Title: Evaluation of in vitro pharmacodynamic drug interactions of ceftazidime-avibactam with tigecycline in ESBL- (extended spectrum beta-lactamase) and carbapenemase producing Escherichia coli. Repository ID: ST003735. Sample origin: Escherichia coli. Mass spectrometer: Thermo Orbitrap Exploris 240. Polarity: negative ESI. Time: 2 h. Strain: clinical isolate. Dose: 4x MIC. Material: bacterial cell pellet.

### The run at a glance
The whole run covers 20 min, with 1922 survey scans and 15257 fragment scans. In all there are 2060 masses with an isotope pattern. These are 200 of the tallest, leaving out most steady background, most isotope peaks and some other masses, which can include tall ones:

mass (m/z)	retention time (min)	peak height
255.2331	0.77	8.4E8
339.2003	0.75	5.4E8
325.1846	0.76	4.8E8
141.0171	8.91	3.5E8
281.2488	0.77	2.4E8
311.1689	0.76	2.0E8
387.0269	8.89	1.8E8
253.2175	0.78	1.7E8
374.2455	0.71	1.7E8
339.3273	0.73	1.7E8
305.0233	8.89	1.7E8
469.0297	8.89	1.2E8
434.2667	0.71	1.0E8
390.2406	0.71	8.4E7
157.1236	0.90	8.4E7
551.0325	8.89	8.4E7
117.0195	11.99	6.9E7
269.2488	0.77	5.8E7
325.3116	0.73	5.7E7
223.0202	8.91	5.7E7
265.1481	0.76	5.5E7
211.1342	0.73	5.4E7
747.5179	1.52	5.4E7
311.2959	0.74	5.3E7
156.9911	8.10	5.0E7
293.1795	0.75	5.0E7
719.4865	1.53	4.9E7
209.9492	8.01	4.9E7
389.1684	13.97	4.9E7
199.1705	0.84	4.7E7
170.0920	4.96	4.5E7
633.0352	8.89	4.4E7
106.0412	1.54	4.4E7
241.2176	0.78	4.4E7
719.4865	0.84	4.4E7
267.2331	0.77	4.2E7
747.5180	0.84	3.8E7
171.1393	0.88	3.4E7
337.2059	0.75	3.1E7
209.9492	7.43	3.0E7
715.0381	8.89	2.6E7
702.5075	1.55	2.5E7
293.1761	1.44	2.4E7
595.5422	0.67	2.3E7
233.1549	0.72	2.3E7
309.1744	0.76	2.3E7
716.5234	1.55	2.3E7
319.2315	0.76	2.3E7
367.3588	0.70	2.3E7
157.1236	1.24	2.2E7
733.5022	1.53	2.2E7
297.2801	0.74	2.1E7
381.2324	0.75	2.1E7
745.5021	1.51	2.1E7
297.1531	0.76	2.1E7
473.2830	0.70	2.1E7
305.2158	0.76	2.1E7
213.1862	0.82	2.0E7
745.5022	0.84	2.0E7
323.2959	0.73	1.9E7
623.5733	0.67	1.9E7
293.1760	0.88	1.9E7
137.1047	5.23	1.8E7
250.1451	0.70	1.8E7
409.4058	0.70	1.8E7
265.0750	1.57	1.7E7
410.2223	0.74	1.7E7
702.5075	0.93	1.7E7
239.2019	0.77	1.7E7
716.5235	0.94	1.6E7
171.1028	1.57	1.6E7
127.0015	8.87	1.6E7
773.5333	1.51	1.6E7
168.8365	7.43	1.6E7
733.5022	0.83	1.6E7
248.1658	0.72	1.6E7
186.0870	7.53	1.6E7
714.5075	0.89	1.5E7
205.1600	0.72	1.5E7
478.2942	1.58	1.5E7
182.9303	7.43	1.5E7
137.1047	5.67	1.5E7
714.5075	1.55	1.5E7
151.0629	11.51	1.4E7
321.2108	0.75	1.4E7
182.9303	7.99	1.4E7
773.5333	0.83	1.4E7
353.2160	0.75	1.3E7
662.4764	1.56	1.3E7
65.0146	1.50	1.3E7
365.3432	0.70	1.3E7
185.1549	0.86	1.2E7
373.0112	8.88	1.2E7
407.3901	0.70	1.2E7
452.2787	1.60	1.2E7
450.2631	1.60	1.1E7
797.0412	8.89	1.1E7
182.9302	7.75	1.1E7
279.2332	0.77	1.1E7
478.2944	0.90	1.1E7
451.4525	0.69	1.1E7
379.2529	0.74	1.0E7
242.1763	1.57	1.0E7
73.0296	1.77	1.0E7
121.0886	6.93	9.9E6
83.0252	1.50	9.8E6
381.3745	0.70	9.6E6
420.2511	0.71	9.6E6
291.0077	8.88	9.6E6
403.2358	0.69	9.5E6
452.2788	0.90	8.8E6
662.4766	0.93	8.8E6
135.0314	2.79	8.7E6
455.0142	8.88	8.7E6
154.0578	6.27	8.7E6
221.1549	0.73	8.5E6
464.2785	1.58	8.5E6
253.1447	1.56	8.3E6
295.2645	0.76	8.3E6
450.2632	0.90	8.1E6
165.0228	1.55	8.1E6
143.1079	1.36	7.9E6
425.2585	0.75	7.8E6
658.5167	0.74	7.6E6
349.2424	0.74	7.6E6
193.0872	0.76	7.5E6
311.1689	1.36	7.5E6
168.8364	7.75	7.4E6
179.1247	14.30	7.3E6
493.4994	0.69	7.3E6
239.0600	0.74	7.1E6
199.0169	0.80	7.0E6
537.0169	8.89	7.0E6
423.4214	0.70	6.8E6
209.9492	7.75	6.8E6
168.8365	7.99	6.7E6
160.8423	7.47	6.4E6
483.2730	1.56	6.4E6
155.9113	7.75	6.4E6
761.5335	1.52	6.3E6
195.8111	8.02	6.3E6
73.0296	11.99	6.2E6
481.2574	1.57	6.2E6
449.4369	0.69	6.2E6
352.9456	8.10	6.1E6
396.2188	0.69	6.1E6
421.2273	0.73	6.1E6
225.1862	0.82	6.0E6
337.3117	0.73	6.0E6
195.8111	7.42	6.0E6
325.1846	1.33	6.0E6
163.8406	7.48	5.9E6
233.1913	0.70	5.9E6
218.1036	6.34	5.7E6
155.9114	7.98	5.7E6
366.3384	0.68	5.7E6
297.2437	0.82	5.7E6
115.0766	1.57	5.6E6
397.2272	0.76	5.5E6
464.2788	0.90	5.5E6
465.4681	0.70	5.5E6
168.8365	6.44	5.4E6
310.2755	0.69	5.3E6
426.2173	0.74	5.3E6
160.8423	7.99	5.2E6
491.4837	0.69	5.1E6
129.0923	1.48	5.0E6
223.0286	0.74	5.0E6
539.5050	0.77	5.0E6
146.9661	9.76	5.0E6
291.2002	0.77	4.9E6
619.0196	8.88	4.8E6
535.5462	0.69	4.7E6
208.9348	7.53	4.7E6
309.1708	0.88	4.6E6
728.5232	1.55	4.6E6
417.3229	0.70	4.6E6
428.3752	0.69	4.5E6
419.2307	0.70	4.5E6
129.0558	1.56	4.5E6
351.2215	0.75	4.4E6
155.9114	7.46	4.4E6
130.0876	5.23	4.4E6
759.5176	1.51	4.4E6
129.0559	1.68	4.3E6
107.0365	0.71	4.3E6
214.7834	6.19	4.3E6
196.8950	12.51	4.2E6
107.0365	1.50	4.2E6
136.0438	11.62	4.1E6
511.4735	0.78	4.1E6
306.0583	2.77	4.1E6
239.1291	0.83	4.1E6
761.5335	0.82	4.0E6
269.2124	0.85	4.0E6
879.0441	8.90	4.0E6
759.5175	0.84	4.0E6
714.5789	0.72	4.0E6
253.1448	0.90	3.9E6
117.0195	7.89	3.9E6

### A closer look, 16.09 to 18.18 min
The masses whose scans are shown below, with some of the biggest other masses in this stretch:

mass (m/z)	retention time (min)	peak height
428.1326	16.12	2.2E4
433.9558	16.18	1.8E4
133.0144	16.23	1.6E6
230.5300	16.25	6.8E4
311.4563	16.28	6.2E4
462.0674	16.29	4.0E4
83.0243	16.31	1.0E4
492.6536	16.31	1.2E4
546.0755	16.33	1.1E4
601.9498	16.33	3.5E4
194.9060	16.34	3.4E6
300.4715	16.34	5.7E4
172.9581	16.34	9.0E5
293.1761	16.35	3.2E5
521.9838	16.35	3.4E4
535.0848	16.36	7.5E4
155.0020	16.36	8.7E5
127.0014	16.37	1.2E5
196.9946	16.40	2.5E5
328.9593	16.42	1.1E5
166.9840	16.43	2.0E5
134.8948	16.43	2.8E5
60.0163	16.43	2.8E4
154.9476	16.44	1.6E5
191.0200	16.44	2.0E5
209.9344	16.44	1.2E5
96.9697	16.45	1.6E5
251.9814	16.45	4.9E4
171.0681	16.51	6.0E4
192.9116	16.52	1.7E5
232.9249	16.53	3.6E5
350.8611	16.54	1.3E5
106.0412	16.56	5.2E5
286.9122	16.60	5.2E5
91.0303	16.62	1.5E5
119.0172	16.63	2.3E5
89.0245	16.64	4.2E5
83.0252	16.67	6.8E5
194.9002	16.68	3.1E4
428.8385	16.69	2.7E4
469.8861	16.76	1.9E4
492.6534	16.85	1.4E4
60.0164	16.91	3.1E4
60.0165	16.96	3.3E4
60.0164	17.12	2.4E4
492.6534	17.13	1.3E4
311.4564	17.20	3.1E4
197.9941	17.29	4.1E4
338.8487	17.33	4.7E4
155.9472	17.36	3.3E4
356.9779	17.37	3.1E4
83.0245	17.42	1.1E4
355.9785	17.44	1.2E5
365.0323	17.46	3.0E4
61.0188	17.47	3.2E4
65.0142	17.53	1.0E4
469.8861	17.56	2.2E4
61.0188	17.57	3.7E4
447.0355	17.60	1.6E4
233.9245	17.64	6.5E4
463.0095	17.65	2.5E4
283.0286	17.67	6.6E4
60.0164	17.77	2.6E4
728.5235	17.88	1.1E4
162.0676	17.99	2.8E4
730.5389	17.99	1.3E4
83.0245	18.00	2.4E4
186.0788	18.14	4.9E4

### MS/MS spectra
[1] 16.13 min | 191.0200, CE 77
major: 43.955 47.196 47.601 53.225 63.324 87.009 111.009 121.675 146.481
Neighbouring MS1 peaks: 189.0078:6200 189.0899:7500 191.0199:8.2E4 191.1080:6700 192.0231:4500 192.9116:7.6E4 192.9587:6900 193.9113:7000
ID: [M-H]- of C6H8O7; a weak lead is Citric acid, O=C(O)CC(O)(CC(=O)O)C(=O)O or something close to it. Some main peaks are unassigned, so the spectrum may be mixed.

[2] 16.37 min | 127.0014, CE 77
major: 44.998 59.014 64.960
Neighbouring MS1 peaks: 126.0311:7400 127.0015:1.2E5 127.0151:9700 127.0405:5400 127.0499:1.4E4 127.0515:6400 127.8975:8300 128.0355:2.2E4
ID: Likely salt cluster ion: C3H4O4Na-. A better scan would help confirm this. Estimated probability 0.95.

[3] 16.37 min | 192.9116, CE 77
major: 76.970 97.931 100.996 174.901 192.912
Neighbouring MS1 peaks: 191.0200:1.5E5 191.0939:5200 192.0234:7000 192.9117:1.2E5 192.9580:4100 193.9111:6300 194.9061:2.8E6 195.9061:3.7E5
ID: Reads as inorganic or metal-containing ion. A better scan would help confirm this. Estimated probability 0.78.

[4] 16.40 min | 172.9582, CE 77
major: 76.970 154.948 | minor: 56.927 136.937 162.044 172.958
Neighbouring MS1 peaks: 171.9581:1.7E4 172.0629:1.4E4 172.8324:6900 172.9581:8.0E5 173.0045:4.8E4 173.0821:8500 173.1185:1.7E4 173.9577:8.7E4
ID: Ion formula probably C2H5O5S2-. A better scan would help confirm this. Estimated probability 0.88.
Peak assignments:
  76.970 = CHO2S- loss of CH4O3S
  154.948 = C2H3O4S2- loss of H2O
  172.958 = precursor

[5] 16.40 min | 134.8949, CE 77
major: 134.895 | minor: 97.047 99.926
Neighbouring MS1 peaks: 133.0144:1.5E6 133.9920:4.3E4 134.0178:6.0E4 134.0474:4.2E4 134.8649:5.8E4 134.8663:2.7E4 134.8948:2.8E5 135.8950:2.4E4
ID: Reads as inorganic or metal-containing ion. A better scan would help confirm this. Estimated probability 0.78.

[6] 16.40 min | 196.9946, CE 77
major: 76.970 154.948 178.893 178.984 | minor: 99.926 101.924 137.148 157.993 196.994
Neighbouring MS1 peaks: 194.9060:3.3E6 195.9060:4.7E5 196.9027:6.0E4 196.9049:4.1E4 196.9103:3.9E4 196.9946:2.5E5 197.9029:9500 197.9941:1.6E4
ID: Reads as inorganic or metal-containing ion. Estimated probability 0.80.

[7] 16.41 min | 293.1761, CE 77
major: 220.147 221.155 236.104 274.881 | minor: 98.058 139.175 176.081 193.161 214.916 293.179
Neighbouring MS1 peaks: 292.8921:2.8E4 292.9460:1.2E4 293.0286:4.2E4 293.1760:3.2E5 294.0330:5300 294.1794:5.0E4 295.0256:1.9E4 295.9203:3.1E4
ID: Ion formula C17H25O4-; adduct and structure open. A better scan would help confirm this. Estimated probability 0.98.
Peak assignments:
  193.161 = C13H21O- loss of C4H4O3
  220.147 = C14H20O2-•
  221.155 = C14H21O2- loss of C3H4O2
  293.179 = precursor

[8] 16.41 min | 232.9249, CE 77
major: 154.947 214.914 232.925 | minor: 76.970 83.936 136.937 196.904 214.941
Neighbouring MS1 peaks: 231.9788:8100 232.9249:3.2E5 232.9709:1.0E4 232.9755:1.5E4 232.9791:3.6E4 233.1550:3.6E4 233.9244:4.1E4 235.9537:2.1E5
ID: Reads as inorganic or metal-containing ion. Estimated probability 0.80.

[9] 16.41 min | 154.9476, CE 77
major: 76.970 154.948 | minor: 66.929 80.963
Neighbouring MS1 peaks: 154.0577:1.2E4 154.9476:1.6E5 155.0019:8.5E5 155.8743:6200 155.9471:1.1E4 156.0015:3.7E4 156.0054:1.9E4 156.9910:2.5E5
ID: Ion formula probably C2H3O4S2-. A better scan would help confirm this. Estimated probability 0.87. The spectrum may be mixed.
Peak assignments:
  76.970 = CHO2S- loss of CH2O2S
  154.948 = precursor

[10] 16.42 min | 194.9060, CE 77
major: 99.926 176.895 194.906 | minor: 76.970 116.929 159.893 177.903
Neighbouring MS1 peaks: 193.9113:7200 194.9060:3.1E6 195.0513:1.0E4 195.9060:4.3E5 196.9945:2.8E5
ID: Reads as inorganic or metal-containing ion. Estimated probability 0.80.

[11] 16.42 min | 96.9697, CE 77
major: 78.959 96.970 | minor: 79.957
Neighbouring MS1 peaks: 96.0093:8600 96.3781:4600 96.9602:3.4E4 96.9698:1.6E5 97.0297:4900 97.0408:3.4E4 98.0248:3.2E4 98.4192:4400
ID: Ion formula probably CH2ClO3-. A better scan would help confirm this. Estimated probability 0.88.
Peak assignments:
  78.959 = CClO2- loss of H2O
  96.970 = precursor
Possible structures for CH3ClO3 [M-H]- (probability):
  chloromethanetriol, OC(O)(O)Cl, p=21%
  other, p=79%

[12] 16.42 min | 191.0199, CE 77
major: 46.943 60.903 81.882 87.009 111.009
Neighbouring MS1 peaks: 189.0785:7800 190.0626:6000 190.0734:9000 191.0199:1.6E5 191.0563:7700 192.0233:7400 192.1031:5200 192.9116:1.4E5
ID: [M-H]- of C6H8O7; probably Citric acid, O=C(O)CC(O)(CC(=O)O)C(=O)O or a near isomer. Estimated probability 0.80.
Peak assignments:
  87.009 = C3H3O3- loss of C3H4O4
  111.009 = C5H3O3- loss of CH4O4
Possible structures for C6H8O7 [M-H]- (probability):
  Citric acid, O=C(O)CC(O)(CC(=O)O)C(=O)O, p=48%
  2-(dioxiran-3-ylmethyl)-2-hydroxybutanedioic acid, O=C(O)CC(O)(CC1OO1)C(=O)O, p=9%
  4,5-dehydro-glucuronic acid, O=C(O)C1=C(O)C(O)C(O)C(O)O1, p=4%
  other, p=39%

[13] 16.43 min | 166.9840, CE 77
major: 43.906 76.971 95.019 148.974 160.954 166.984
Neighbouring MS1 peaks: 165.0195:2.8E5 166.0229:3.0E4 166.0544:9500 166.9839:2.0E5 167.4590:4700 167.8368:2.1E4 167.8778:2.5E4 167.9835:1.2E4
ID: Ion formula probably C4H7O3S2-. A better scan would help confirm this. Estimated probability 0.76.
Peak assignments:
  76.971 = CHO2S- loss of C3H6OS
  148.974 = C4H5O2S2- loss of H2O
  166.984 = precursor

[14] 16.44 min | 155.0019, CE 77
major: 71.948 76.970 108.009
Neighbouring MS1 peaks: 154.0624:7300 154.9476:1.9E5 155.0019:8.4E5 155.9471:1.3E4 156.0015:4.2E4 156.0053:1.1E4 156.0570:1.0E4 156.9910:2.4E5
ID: Ion formula probably C3H7O5S-. Estimated probability 0.79.
Peak assignments:
  76.970 = CHO2S- loss of C2H6O3
Possible structures for C3H8O5S [M-H]- (probability):
  methyl 2,2-dihydroxyethanesulfonate, COS(=O)(=O)CC(O)O, p=14%
  2-hydroxypropan-2-yl hydrogen sulfate, CC(C)(O)OS(=O)(=O)O, p=3%
  other, p=83%

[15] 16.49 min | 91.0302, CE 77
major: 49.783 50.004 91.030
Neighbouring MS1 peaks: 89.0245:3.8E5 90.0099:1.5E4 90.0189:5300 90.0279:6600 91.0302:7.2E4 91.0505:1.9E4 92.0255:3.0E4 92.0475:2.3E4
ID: Ion formula C5H3N2-; adduct and structure open. This ion alone may not settle the call. Estimated probability 0.98.
Peak assignments:
  50.004 = C3N- loss of C2H3N
  91.030 = precursor

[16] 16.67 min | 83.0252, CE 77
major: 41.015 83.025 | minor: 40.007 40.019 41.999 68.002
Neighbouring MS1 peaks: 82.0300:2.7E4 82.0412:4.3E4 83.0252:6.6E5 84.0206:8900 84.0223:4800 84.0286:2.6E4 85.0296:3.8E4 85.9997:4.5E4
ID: Likely formula C3H4N2O ([M-H]-, ion C3H3N2O-). Estimated probability 0.98.
Peak assignments:
  40.019 = C2H2N- loss of HNCO
  41.999 = CNO- loss of C2H3N
  68.002 = C2N2O-•
  83.025 = precursor
Possible structures for C3H4N2O [M-H]- (probability):
  N-cyanoacetamide, CC(=O)NC#N, p=31%
  other, p=69%

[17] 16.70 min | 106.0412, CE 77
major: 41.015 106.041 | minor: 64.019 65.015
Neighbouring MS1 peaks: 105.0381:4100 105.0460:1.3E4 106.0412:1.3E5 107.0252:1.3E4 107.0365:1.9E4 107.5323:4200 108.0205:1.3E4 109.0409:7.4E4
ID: Ion formula C5H4N3-; adduct and structure open. Estimated probability 1.00.
Peak assignments:
  64.019 = C4H2N- loss of CH2N2
  65.015 = C3HN2- loss of C2H3N
  106.041 = precursor

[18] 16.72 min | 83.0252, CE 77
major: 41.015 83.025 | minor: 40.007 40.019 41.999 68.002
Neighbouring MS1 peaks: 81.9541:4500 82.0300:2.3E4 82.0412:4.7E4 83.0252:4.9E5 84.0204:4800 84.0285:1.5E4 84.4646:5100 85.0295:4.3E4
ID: Likely formula C3H4N2O ([M-H]-, ion C3H3N2O-). Estimated probability 0.97.
Peak assignments:
  40.019 = C2H2N- loss of HNCO
  41.999 = CNO- loss of C2H3N
  68.002 = C2N2O-•
  83.025 = precursor
Possible structures for C3H4N2O [M-H]- (probability):
  N-cyanoacetamide, CC(=O)NC#N, p=43%
  other, p=57%

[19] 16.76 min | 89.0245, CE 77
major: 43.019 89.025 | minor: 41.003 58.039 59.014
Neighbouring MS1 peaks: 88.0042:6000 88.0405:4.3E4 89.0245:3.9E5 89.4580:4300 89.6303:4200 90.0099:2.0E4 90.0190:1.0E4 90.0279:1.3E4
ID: Ion formula C3H5O3-; adduct and structure open. Estimated probability 1.00.
Peak assignments:
  41.003 = C2HO- loss of CH4O2
  43.019 = C2H3O- loss of CH2O2
  59.014 = C2H3O2- loss of CH2O
  89.025 = precursor

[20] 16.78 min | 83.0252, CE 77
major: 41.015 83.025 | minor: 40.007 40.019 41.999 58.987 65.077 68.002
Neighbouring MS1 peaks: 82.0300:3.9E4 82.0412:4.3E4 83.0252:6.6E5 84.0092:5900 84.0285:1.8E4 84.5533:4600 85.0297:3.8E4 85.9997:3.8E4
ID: Likely formula C3H4N2O ([M-H]-, ion C3H3N2O-). Estimated probability 0.98.
Peak assignments:
  40.019 = C2H2N- loss of HNCO
  41.999 = CNO- loss of C2H3N
  68.002 = C2N2O-•
  83.025 = precursor
Possible structures for C3H4N2O [M-H]- (probability):
  N-cyanoacetamide, CC(=O)NC#N, p=31%
  other, p=69%

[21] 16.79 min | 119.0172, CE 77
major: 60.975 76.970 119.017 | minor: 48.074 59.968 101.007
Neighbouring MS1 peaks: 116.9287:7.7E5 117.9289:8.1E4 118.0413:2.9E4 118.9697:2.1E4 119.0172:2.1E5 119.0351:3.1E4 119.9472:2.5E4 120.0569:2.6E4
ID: Ion formula probably C4H7O2S-. Estimated probability 0.51. Class: Sulfonyls.
Peak assignments:
  60.975 = CHOS- loss of C3H6O
  76.970 = CHO2S- loss of C3H6
  101.007 = C4H5OS- loss of H2O
  119.017 = precursor

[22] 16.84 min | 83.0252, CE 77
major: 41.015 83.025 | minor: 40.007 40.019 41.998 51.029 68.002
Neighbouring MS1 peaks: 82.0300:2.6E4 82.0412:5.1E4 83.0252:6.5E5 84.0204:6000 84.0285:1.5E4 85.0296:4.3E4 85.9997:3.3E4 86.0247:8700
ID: Likely formula C3H4N2O ([M-H]-, ion C3H3N2O-). Estimated probability 0.98.
Peak assignments:
  40.019 = C2H2N- loss of HNCO
  41.998 = CNO- loss of C2H3N
  68.002 = C2N2O-•
  83.025 = precursor
Possible structures for C3H4N2O [M-H]- (probability):
  N-cyanoacetamide, CC(=O)NC#N, p=31%
  other, p=69%

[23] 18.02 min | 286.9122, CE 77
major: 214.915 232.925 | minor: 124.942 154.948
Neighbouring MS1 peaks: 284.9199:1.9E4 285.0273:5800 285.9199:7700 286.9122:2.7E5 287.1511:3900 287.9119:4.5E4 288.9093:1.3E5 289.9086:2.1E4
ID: Reads as inorganic or metal-containing ion. A better scan would help confirm this. Estimated probability 0.78.

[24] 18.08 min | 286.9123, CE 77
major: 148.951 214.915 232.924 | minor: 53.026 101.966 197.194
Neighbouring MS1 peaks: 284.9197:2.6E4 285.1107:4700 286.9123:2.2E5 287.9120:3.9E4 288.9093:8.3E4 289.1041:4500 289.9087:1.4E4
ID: Reads as inorganic or metal-containing ion. A better scan would help confirm this. Estimated probability 0.78.

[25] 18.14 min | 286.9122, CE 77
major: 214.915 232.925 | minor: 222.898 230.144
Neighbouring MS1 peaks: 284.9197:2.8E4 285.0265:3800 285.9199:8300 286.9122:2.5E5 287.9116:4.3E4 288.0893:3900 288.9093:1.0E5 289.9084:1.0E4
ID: Reads as inorganic or metal-containing ion. Estimated probability 0.65.

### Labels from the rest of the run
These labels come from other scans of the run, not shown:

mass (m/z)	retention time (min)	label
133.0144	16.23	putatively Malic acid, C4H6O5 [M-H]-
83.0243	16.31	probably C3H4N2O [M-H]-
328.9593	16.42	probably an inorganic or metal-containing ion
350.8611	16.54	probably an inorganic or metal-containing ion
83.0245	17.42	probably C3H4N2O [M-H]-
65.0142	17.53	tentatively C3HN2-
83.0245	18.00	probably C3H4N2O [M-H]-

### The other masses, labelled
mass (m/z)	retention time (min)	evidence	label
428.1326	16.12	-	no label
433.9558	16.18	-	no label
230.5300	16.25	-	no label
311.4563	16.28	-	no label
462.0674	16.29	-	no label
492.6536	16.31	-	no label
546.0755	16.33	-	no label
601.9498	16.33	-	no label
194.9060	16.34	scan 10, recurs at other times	probably an inorganic or metal-containing ion (perhaps background, or a peak's tail)
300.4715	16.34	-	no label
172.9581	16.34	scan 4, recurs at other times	tentatively C2H5O5S2- (perhaps background, or a peak's tail)
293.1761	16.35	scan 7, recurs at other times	probably C17H25O4- (perhaps background, or a peak's tail)
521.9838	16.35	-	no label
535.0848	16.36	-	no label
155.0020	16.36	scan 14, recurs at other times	tentatively C3H7O5S- (perhaps background, or a peak's tail)
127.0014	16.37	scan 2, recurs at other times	probably a salt cluster ion (perhaps background, or a peak's tail)
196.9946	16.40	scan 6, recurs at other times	probably an inorganic or metal-containing ion (perhaps background, or a peak's tail)
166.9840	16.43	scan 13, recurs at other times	tentatively C4H7O3S2- (perhaps background, or a peak's tail)
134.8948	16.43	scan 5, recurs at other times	probably an inorganic or metal-containing ion (perhaps background, or a peak's tail)
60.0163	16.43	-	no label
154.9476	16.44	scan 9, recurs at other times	tentatively C2H3O4S2- (the spectrum may be mixed) (perhaps background, or a peak's tail)
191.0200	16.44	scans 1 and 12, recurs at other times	likely Citric acid or an isomer, C6H8O7 [M-H]- (perhaps background, or a peak's tail)
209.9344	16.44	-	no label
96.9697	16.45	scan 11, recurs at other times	tentatively CH2ClO3- (perhaps background, or a peak's tail)
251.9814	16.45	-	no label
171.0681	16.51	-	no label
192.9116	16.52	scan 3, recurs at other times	probably an inorganic or metal-containing ion (perhaps background, or a peak's tail)
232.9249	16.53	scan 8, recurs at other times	probably an inorganic or metal-containing ion (perhaps background, or a peak's tail)
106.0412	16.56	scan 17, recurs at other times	C5H4N3- (perhaps background, or a peak's tail)
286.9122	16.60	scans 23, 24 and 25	probably an inorganic or metal-containing ion
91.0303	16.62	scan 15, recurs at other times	probably C5H3N2- (perhaps background, or a peak's tail)
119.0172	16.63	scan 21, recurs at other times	tentatively C4H7O2S- (perhaps background, or a peak's tail)
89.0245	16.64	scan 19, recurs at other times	C3H5O3- (perhaps background, or a peak's tail)
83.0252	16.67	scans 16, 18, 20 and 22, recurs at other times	probably C3H4N2O [M-H]- (perhaps background, or a peak's tail)
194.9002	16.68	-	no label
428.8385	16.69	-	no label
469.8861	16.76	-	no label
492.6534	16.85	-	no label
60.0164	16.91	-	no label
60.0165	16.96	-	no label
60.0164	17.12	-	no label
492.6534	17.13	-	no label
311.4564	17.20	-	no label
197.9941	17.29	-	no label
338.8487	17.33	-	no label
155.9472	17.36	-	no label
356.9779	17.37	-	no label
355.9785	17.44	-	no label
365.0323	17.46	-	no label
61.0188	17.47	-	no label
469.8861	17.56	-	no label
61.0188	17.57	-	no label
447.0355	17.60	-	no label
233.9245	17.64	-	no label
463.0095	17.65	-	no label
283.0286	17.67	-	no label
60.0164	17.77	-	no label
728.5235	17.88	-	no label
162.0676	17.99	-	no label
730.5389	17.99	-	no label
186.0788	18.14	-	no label